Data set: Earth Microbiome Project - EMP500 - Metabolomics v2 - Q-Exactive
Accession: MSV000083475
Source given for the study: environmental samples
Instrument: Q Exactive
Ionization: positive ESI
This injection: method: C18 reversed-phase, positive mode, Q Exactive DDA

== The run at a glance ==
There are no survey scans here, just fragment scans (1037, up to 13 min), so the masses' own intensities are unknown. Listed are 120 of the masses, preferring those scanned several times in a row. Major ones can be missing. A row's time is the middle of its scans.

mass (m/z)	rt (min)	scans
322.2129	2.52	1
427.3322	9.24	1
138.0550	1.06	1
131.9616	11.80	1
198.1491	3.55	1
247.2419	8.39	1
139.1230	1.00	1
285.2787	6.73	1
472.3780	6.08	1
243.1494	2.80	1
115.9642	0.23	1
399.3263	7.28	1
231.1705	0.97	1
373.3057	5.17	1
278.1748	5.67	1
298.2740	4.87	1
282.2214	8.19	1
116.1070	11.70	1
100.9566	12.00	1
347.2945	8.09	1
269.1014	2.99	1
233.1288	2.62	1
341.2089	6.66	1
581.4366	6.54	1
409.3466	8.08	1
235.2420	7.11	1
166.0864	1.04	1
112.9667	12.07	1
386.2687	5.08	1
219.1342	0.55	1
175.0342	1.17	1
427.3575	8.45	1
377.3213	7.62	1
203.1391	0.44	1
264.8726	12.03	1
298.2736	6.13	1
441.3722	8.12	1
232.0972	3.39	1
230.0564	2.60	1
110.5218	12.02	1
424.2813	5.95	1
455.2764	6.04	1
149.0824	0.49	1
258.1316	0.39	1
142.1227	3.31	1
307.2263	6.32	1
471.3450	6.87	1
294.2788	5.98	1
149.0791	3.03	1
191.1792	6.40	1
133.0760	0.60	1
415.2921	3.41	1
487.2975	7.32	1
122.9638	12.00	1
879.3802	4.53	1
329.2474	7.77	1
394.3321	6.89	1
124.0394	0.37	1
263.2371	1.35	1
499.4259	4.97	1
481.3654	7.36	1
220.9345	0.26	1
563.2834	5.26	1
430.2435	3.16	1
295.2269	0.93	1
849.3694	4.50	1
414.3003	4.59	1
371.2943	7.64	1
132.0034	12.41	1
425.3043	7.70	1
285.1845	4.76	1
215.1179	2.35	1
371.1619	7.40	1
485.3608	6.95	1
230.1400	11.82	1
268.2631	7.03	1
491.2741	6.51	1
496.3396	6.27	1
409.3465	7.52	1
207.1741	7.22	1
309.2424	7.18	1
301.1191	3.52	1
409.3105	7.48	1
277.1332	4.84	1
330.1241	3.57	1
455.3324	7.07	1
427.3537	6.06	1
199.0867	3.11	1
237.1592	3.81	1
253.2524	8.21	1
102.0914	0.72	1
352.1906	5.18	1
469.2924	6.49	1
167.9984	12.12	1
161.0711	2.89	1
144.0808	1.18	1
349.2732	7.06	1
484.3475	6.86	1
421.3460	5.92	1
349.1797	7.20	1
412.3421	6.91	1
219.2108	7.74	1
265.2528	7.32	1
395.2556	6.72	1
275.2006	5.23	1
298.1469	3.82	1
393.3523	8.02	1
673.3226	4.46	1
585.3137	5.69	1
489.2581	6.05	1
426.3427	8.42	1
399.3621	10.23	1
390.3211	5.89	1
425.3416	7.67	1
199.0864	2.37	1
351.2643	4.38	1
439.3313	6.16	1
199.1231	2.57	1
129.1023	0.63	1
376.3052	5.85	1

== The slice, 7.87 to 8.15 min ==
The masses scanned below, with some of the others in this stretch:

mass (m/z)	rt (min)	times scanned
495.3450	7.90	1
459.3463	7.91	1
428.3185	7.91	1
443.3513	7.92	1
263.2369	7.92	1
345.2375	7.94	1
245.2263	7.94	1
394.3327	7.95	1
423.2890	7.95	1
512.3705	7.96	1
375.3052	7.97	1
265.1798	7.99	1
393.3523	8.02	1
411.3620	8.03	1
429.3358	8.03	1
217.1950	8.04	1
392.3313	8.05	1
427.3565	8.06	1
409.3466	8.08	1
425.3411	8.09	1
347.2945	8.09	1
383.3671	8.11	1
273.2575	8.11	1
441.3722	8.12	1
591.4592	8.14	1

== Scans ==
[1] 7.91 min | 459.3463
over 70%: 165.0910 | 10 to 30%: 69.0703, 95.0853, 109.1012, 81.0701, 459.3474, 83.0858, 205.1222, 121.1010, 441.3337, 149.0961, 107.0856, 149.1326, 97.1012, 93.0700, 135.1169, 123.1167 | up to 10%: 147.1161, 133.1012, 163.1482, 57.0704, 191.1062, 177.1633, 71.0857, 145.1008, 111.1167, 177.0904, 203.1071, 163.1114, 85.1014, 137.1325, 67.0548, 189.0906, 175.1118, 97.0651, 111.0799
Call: Composition C29H47O4+; not identified further. (p = 1.00). Class: Prenol lipids.
Ranked candidates for C29H46O4 [M+H]+: CC(=CCCC(C)CCCC(C)CCCC1(C)CCc2c(C)c(O)c(C)c(C)c2O1)C(=O)O (in silico), p=0.14; Cc1c(C)c2c(c(C=O)c1O)CCC(C)(C(=O)CCC(C)CCCC(C)CCCC(C)C)O2, p=0.10; not listed, p=0.76
Annotated peaks: 459.3474 precursor; 205.1222 C13H17O2+; 203.1071 C13H15O2+; 191.1062 C12H15O2+; 189.0906 C12H13O2+; 177.1633 C13H21+; 177.0904 C11H13O2+; 175.1118 C12H15O+; 165.0910 C10H13O2+; 163.1482 C12H19+; 163.1114 C11H15O+; 149.1326 C11H17+; 149.0961 C10H13O+; 147.1161 C11H15+; 145.1008 C11H13+; 137.1325 C10H17+; 135.1169 C10H15+; 133.1012 C10H13+; 123.1167 C9H15+; 121.1010 C9H13+; 111.1167 C8H15+; 111.0799 C7H11O+; 109.1012 C8H13+; 107.0856 C8H11+; 97.1012 C7H13+; 97.0651 C6H9O+; 95.0853 C7H11+; 93.0700 C7H9+; 85.1014 C6H13+; 83.0858 C6H11+; 81.0701 C6H9+; 71.0857 C5H11+; 69.0703 C5H9+; 67.0548 C5H7+; 57.0704 C4H9+

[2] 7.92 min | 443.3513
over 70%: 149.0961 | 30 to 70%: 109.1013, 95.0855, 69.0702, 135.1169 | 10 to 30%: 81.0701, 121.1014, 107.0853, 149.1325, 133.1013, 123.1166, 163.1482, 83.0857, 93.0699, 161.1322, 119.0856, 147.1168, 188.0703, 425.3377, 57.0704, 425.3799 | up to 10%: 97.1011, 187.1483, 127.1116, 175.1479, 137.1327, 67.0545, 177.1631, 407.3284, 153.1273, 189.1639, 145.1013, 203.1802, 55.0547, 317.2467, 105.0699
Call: Composition C29H47O3+; not identified further. (p = 0.99).
Annotated peaks: 317.2467 C21H33O2+; 203.1802 C15H23+; 189.1639 C14H21+; 187.1483 C14H19+; 177.1631 C13H21+; 175.1479 C13H19+; 163.1482 C12H19+; 161.1322 C12H17+; 153.1273 C10H17O+; 149.1325 C11H17+; 149.0961 C10H13O+; 147.1168 C11H15+; 145.1013 C11H13+; 137.1327 C10H17+; 135.1169 C10H15+; 133.1013 C10H13+; 127.1116 C8H15O+; 123.1166 C9H15+; 121.1014 C9H13+; 119.0856 C9H11+; 109.1013 C8H13+; 107.0853 C8H11+; 105.0699 C8H9+; 97.1011 C7H13+; 95.0855 C7H11+; 93.0699 C7H9+; 83.0857 C6H11+; 81.0701 C6H9+; 69.0702 C5H9+; 67.0545 C5H7+; 57.0704 C4H9+; 55.0547 C4H7+

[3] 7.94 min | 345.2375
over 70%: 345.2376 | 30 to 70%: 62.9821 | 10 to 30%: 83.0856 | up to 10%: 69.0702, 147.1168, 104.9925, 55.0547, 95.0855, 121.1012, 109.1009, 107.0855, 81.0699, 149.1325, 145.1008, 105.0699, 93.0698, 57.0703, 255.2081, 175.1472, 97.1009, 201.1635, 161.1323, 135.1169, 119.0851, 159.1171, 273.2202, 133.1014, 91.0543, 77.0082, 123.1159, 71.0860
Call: Small ions: 147.1168 C11H15+, 121.1012 C9H13+, 109.1009 C8H13+, 107.0855 C8H11+, 95.0855 C7H11+, 83.0856 C6H11+, 81.0699 C6H9+, 69.0702 C5H9+, 55.0547 C4H7+. No formula scored well. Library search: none.

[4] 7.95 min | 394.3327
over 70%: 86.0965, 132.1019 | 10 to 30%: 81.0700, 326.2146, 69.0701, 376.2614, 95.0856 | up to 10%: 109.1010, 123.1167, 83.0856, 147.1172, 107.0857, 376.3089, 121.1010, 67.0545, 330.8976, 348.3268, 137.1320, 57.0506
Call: C24H43NO3, [M+H]+: FA 18:2 amide of leucine or an isomer (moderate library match). Class: N-acyl amide.
Annotated peaks: 348.3268 C23H42NO+ loss of CH2O2; 147.1172 C11H15+; 137.1320 C10H17+; 132.1019 C6H14NO2+; 123.1167 C9H15+; 121.1010 C9H13+; 109.1010 C8H13+; 107.0857 C8H11+; 95.0856 C7H11+; 86.0965 C5H12N+; 83.0856 C6H11+; 81.0700 C6H9+; 69.0701 C5H9+; 67.0545 C5H7+

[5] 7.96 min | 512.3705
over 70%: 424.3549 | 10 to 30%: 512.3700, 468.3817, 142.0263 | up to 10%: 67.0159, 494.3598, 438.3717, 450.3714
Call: Tentative composition C30H51NNaO4+. Another ion of the same compound would help confirm this. (p = 0.72).
Annotated peaks: 512.3700 precursor; 468.3817 C29H51NNaO2+ loss of CO2; 424.3549 C27H47NNaO+ loss of C3H4O3; 142.0263 C7H5NNaO+; 67.0159 C2H4NaO+

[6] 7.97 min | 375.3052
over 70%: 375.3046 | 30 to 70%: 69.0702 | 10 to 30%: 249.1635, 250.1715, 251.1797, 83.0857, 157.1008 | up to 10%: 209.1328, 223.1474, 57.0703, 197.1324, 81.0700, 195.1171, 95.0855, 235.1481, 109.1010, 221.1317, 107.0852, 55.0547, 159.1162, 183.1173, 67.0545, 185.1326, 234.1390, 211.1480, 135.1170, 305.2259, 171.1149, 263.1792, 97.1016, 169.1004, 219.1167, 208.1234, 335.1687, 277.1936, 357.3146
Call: Composition C28H39+; not identified further. (p = 1.00).
Annotated peaks: 375.3046 precursor; 305.2259 C23H29+ loss of C5H10; 263.1792 C20H23+; 251.1797 C19H23+; 250.1715 C19H22+•; 249.1635 C19H21+; 235.1481 C18H19+; 223.1474 C17H19+; 221.1317 C17H17+; 219.1167 C17H15+; 211.1480 C16H19+; 209.1328 C16H17+; 197.1324 C15H17+; 195.1171 C15H15+; 185.1326 C14H17+; 183.1173 C14H15+; 169.1004 C13H13+; 159.1162 C12H15+; 157.1008 C12H13+; 135.1170 C10H15+; 109.1010 C8H13+; 107.0852 C8H11+; 97.1016 C7H13+; 95.0855 C7H11+; 83.0857 C6H11+; 81.0700 C6H9+; 69.0702 C5H9+; 67.0545 C5H7+; 57.0703 C4H9+; 55.0547 C4H7+

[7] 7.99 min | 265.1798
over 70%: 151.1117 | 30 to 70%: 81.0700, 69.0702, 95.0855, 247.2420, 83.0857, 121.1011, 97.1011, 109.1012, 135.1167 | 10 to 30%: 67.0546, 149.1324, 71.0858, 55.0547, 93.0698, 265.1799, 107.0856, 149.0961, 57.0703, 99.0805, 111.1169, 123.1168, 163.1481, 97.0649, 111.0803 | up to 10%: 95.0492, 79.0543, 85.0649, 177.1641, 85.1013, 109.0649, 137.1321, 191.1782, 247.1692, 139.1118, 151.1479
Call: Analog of FA 18:3;O; mass difference -30.0470, -C2H6. So [M+H]+ of C16H24O3. The scaffold is a hypothesis.
Annotated peaks: 265.1799 precursor; 247.1692 C16H23O2+ loss of H2O; 151.1117 C10H15O+; 149.1324 C11H17+; 149.0961 C10H13O+; 135.1167 C10H15+; 123.1168 C9H15+; 121.1011 C9H13+; 109.1012 C8H13+; 107.0856 C8H11+; 99.0805 C6H11O+; 97.1011 C7H13+; 97.0649 C6H9O+; 95.0855 C7H11+; 95.0492 C6H7O+; 93.0698 C7H9+; 85.1013 C6H13+; 83.0857 C6H11+; 81.0700 C6H9+; 79.0543 C6H7+; 71.0858 C5H11+; 69.0702 C5H9+; 67.0546 C5H7+; 57.0703 C4H9+; 55.0547 C4H7+

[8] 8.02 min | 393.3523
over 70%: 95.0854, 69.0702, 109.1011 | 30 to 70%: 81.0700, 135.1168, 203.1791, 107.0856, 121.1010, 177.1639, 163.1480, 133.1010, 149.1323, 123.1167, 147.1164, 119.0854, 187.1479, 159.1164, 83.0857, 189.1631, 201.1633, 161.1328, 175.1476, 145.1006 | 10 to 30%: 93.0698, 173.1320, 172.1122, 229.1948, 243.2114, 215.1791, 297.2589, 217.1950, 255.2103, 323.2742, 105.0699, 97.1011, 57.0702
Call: Tentative composition C29H45+. (p = 0.87).
Annotated peaks: 323.2742 C24H35+ loss of C5H10; 255.2103 C19H27+; 243.2114 C18H27+; 229.1948 C17H25+; 217.1950 C16H25+; 215.1791 C16H23+; 203.1791 C15H23+; 201.1633 C15H21+; 189.1631 C14H21+; 187.1479 C14H19+; 177.1639 C13H21+; 175.1476 C13H19+; 173.1320 C13H17+; 163.1480 C12H19+; 161.1328 C12H17+; 159.1164 C12H15+; 149.1323 C11H17+; 147.1164 C11H15+; 145.1006 C11H13+; 135.1168 C10H15+; 133.1010 C10H13+; 123.1167 C9H15+; 121.1010 C9H13+; 119.0854 C9H11+; 109.1011 C8H13+; 107.0856 C8H11+; 105.0699 C8H9+; 97.1011 C7H13+; 95.0854 C7H11+; 93.0698 C7H9+; 83.0857 C6H11+; 81.0700 C6H9+; 69.0702 C5H9+; 57.0702 C4H9+

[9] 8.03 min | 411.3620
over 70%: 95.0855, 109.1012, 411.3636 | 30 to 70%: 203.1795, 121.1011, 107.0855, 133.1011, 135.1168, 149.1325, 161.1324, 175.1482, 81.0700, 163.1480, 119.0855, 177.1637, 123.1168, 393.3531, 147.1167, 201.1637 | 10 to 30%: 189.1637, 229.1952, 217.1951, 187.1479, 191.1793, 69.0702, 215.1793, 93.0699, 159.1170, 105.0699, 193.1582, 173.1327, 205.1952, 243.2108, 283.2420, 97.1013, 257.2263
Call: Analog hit: Beta-Boswellic acid | CC1CCC2(C)CCC3(C)C(=CCC4C5(C)CCC(O)C(C)(C(=O)O)C5CCC43C)C2C1C | [M+H-H2O]+ | delta -27.9949 | -CO. That gives C29H47O+. The link is tentative.
Annotated peaks: 411.3636 precursor; 217.1951 C16H25+; 215.1793 C16H23+; 205.1952 C15H25+; 203.1795 C15H23+; 201.1637 C15H21+; 193.1582 C13H21O+; 191.1793 C14H23+; 189.1637 C14H21+; 187.1479 C14H19+; 177.1637 C13H21+; 175.1482 C13H19+; 173.1327 C13H17+; 163.1480 C12H19+; 161.1324 C12H17+; 159.1170 C12H15+; 149.1325 C11H17+; 147.1167 C11H15+; 135.1168 C10H15+; 133.1011 C10H13+; 123.1168 C9H15+; 121.1011 C9H13+; 119.0855 C9H11+; 109.1012 C8H13+; 107.0855 C8H11+; 105.0699 C8H9+; 95.0855 C7H11+; 93.0699 C7H9+; 81.0700 C6H9+; 69.0702 C5H9+

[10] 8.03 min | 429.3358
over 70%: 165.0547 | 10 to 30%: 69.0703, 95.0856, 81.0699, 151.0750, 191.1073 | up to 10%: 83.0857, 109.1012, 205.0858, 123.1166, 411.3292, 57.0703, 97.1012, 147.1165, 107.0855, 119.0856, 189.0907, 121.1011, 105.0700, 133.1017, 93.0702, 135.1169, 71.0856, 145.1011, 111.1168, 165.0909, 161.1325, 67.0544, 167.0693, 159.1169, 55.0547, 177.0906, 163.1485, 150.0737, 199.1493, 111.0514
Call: Composition C28H45O3+; not identified further. (p = 0.93).
Annotated peaks: 205.0858 C12H13O3+; 191.1073 C12H15O2+; 189.0907 C12H13O2+; 165.0547 C9H9O3+; 151.0750 C9H11O2+; 147.1165 C11H15+; 135.1169 C10H15+; 133.1017 C10H13+; 123.1166 C9H15+; 121.1011 C9H13+; 119.0856 C9H11+; 109.1012 C8H13+; 107.0855 C8H11+; 105.0700 C8H9+; 97.1012 C7H13+; 95.0856 C7H11+; 93.0702 C7H9+; 83.0857 C6H11+; 81.0699 C6H9+; 69.0703 C5H9+; 57.0703 C4H9+

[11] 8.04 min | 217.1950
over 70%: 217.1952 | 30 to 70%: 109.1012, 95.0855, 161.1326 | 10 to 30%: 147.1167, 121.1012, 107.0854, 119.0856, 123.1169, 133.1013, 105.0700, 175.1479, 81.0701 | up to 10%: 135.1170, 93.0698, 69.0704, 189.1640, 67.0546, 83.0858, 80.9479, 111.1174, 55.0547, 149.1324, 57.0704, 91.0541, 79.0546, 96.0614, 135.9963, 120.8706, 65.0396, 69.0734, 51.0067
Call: Composition C16H25+; not identified further. (p = 1.00).
Annotated peaks: 217.1952 precursor; 189.1640 C14H21+ loss of C2H4; 175.1479 C13H19+ loss of C3H6; 161.1326 C12H17+ loss of C4H8; 149.1324 C11H17+ loss of C5H8; 147.1167 C11H15+ loss of C5H10; 135.1170 C10H15+ loss of C6H10; 133.1013 C10H13+ loss of C6H12; 123.1169 C9H15+ loss of C7H10; 121.1012 C9H13+ loss of C7H12; 119.0856 C9H11+ loss of C7H14; 111.1174 C8H15+; 109.1012 C8H13+; 107.0854 C8H11+; 105.0700 C8H9+; 95.0855 C7H11+; 93.0698 C7H9+; 91.0541 C7H7+; 83.0858 C6H11+; 81.0701 C6H9+; 79.0546 C6H7+; 69.0704 C5H9+; 67.0546 C5H7+; 57.0704 C4H9+; 55.0547 C4H7+

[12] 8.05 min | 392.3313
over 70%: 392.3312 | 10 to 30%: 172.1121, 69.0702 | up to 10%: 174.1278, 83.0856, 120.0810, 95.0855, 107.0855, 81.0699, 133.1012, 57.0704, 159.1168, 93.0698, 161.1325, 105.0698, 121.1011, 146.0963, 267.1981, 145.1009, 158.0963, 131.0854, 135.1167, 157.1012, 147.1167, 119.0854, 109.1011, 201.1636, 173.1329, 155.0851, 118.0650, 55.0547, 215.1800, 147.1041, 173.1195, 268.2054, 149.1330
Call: Formula only (level 4): ion C28H42N+; adduct uncertain.
Annotated peaks: 392.3312 precursor; 268.2054 C19H26N+; 215.1800 C16H23+; 201.1636 C15H21+; 174.1278 C12H16N+; 173.1329 C13H17+; 172.1121 C12H14N+; 161.1325 C12H17+; 159.1168 C12H15+; 158.0963 C11H12N+; 157.1012 C12H13+; 155.0851 C12H11+; 149.1330 C11H17+; 147.1167 C11H15+; 146.0963 C10H12N+; 145.1009 C11H13+; 135.1167 C10H15+; 133.1012 C10H13+; 131.0854 C10H11+; 121.1011 C9H13+; 120.0810 C8H10N+; 119.0854 C9H11+; 118.0650 C8H8N+; 109.1011 C8H13+; 107.0855 C8H11+; 105.0698 C8H9+; 95.0855 C7H11+; 93.0698 C7H9+; 83.0856 C6H11+; 81.0699 C6H9+; 69.0702 C5H9+; 57.0704 C4H9+; 55.0547 C4H7+

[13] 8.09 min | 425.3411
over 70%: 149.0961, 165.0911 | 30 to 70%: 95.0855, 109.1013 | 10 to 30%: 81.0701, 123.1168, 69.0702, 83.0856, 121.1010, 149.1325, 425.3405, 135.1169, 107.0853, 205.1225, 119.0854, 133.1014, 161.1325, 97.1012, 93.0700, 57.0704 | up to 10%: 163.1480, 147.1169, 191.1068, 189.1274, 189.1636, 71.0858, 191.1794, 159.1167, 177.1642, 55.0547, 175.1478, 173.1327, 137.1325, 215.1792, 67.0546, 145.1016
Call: Tentatively alpha-Tocotrienol, CC(C)=CCCC(C)=CCCC(C)=CCCC1(C)CCc2c(C)c(O)c(C)c(C)c2O1 or a related isomer (C29H44O2, [M+H]+). (p = 0.51). Class: Prenol lipids.
Ranked candidates: alpha-Tocotrienol, CC(C)=CCCC(C)=CCCC(C)=CCCC1(C)CCc2c(C)c(O)c(C)c(C)c2O1 as [M+H]+, p=0.44; C=C(CCC=C(C)CCC=C(C)CCC=C(C)C)CCc1c(C)c(O)c(C)c(C)c1O as [M+H]+, p=0.07; CC(C)=CCCC(C)=CCCC(C)=CCCC(C)(O)CCc1c(C)c(O)c(C)c(C)c1O as [M+H-H2O]+, p=0.05; C=CC(=C(C)CCC=C(C)CCCC(C)C)C1(C)CCc2c(C)c(O)c(C)c(C)c2O1 as [M+H]+, p=0.04; CC(C)=CCCC(C)=CCCC(C)=CCCC(C)(O)CCc1c(C)c(C)c(O)c(O)c1C as [M+H-H2O]+, p=0.04; not listed, p=0.36
Annotated peaks: 425.3405 precursor; 215.1792 C16H23+; 205.1225 C13H17O2+; 191.1794 C14H23+; 191.1068 C12H15O2+; 189.1636 C14H21+; 189.1274 C13H17O+; 177.1642 C13H21+; 175.1478 C13H19+; 173.1327 C13H17+; 165.0911 C10H13O2+; 163.1480 C12H19+; 161.1325 C12H17+; 159.1167 C12H15+; 149.1325 C11H17+; 149.0961 C10H13O+; 147.1169 C11H15+; 145.1016 C11H13+; 137.1325 C10H17+; 135.1169 C10H15+; 133.1014 C10H13+; 123.1168 C9H15+; 121.1010 C9H13+; 119.0854 C9H11+; 109.1013 C8H13+; 107.0853 C8H11+; 97.1012 C7H13+; 95.0855 C7H11+; 93.0700 C7H9+; 83.0856 C6H11+; 81.0701 C6H9+; 71.0858 C5H11+; 69.0702 C5H9+; 67.0546 C5H7+; 57.0704 C4H9+; 55.0547 C4H7+

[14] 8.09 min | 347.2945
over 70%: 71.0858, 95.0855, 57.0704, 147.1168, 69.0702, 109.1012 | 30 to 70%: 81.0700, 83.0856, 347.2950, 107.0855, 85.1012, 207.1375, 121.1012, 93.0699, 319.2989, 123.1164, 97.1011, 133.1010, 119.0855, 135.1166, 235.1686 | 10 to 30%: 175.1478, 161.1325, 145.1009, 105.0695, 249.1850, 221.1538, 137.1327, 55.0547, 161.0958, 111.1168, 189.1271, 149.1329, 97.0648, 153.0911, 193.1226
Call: Composition C23H39O2+; not identified further. (p = 0.99).
Annotated peaks: 347.2950 precursor; 319.2989 C22H39O+ loss of CO; 249.1850 C16H25O2+ loss of C7H14; 235.1686 C15H23O2+; 221.1538 C14H21O2+; 207.1375 C13H19O2+; 193.1226 C12H17O2+; 189.1271 C13H17O+; 175.1478 C13H19+; 161.1325 C12H17+; 161.0958 C11H13O+; 153.0911 C9H13O2+; 149.1329 C11H17+; 147.1168 C11H15+; 145.1009 C11H13+; 137.1327 C10H17+; 135.1166 C10H15+; 133.1010 C10H13+; 123.1164 C9H15+; 121.1012 C9H13+; 119.0855 C9H11+; 111.1168 C8H15+; 109.1012 C8H13+; 107.0855 C8H11+; 105.0695 C8H9+; 97.1011 C7H13+; 97.0648 C6H9O+; 95.0855 C7H11+; 93.0699 C7H9+; 85.1012 C6H13+; 83.0856 C6H11+; 81.0700 C6H9+; 71.0858 C5H11+; 69.0702 C5H9+; 57.0704 C4H9+; 55.0547 C4H7+

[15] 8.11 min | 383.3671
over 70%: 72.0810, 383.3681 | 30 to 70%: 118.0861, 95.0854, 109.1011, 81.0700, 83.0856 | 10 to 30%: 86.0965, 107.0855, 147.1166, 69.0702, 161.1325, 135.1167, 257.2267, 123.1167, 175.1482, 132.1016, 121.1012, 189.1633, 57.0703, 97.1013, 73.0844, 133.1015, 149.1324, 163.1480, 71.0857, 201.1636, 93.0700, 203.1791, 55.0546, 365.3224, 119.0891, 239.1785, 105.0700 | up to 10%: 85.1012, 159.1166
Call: Small ions: 163.1480 C12H19+, 161.1325 C12H17+, 159.1166 C12H15+, 149.1324 C11H17+, 147.1166 C11H15+, 135.1167 C10H15+, 133.1015 C10H13+, 132.1016 C6H14NO2+, 123.1167 C9H15+, 121.1012 C9H13+, 118.0861 C5H12NO2+, 109.1011 C8H13+, 107.0855 C8H11+, 105.0700 C8H9+, 97.1013 C7H13+, 95.0854 C7H11+, 93.0700 C7H9+, 86.0965 C5H12N+, 85.1012 C6H13+, 83.0856 C6H11+, 81.0700 C6H9+, 72.0810 C4H10N+, 71.0857 C5H11+, 69.0702 C5H9+, 57.0703 C4H9+, 55.0546 C4H7+. Possible markers: 86.0965 (leucine or isoleucine immonium). No formula scored well. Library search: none.

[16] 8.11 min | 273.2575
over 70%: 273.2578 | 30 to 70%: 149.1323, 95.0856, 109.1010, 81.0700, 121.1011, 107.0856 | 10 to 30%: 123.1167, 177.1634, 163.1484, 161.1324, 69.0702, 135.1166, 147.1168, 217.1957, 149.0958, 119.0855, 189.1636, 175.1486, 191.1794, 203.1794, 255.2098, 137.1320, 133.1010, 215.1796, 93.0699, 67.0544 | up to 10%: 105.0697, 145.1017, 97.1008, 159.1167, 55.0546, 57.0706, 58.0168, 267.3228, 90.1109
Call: Composition C20H33+; not identified further. (p = 1.00).
Annotated peaks: 273.2578 precursor; 217.1957 C16H25+ loss of C4H8; 215.1796 C16H23+ loss of C4H10; 203.1794 C15H23+ loss of C5H10; 191.1794 C14H23+ loss of C6H10; 189.1636 C14H21+ loss of C6H12; 177.1634 C13H21+ loss of C7H12; 175.1486 C13H19+ loss of C7H14; 163.1484 C12H19+; 161.1324 C12H17+; 159.1167 C12H15+; 149.1323 C11H17+; 147.1168 C11H15+; 145.1017 C11H13+; 137.1320 C10H17+; 135.1166 C10H15+; 133.1010 C10H13+; 123.1167 C9H15+; 121.1011 C9H13+; 119.0855 C9H11+; 109.1010 C8H13+; 107.0856 C8H11+; 105.0697 C8H9+; 97.1008 C7H13+; 95.0856 C7H11+; 93.0699 C7H9+; 81.0700 C6H9+; 69.0702 C5H9+; 67.0544 C5H7+; 57.0706 C4H9+; 55.0546 C4H7+

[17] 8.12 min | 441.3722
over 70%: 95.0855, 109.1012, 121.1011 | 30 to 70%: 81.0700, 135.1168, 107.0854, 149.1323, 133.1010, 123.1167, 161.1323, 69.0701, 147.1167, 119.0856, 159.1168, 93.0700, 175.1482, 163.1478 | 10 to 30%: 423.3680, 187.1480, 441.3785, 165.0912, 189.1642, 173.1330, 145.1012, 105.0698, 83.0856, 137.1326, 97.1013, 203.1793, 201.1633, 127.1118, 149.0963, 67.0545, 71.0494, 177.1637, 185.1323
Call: Composition C30H49O2+; not identified further. (p = 1.00). Class: Prenol lipids.
Ranked candidates for C30H48O2 [M+H]+: allobetulone, CC1(C)CCC23CCC4(C)C(CCC5C6(C)CCC(=O)C(C)(C)C6CCC54C)C2C1OC3, p=0.08; Betulinaldehyde, C=C(C)C1CCC2(C=O)CCC3(C)C(CCC4C5(C)CCC(O)C(C)(C)C5CCC43C)C12, p=0.04; CC1(C)CCC23CCC4(C)C(CCC5C6(C)C(=O)CCC(C)(C)C6CCC54C)C2C1OC3, p=0.04; C=C(C=O)C1CCC2(C)CCC3(C)C(CCC4C5(C)CCC(O)C(C)(C)C5CCC43C)C12, p=0.03; not listed, p=0.81
Annotated peaks: 203.1793 C15H23+; 201.1633 C15H21+; 189.1642 C14H21+; 187.1480 C14H19+; 185.1323 C14H17+; 177.1637 C13H21+; 175.1482 C13H19+; 173.1330 C13H17+; 165.0912 C10H13O2+; 163.1478 C12H19+; 161.1323 C12H17+; 159.1168 C12H15+; 149.1323 C11H17+; 149.0963 C10H13O+; 147.1167 C11H15+; 145.1012 C11H13+; 137.1326 C10H17+; 135.1168 C10H15+; 133.1010 C10H13+; 127.1118 C8H15O+; 123.1167 C9H15+; 121.1011 C9H13+; 119.0856 C9H11+; 109.1012 C8H13+; 107.0854 C8H11+; 105.0698 C8H9+; 97.1013 C7H13+; 95.0855 C7H11+; 93.0700 C7H9+; 83.0856 C6H11+; 81.0700 C6H9+; 71.0494 C4H7O+; 69.0701 C5H9+; 67.0545 C5H7+

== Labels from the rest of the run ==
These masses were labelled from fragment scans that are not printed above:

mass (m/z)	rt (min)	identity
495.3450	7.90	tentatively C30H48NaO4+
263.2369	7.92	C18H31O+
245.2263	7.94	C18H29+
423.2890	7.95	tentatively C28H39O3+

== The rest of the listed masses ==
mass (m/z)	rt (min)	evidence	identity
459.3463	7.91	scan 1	C29H47O4+
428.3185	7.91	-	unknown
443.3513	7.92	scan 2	C29H47O3+
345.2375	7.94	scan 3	unknown
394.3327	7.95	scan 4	tentatively FA 18:2 amide of leucine or an isomer, C24H43NO3 [M+H]+
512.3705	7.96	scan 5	tentatively C30H51NNaO4+
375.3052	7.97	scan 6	C28H39+
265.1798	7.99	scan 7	probably C16H24O3 [M+H]+
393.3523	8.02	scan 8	tentatively C29H45+
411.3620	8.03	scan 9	C29H47O+
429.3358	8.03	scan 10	C28H45O3+
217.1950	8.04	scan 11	C16H25+
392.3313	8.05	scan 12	C28H42N+
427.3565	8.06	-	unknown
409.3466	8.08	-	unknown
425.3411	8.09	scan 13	tentatively alpha-Tocotrienol or an isomer, C29H44O2 [M+H]+
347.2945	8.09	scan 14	C23H39O2+
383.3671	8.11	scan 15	unknown
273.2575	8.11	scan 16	C20H33+
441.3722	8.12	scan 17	C30H49O2+
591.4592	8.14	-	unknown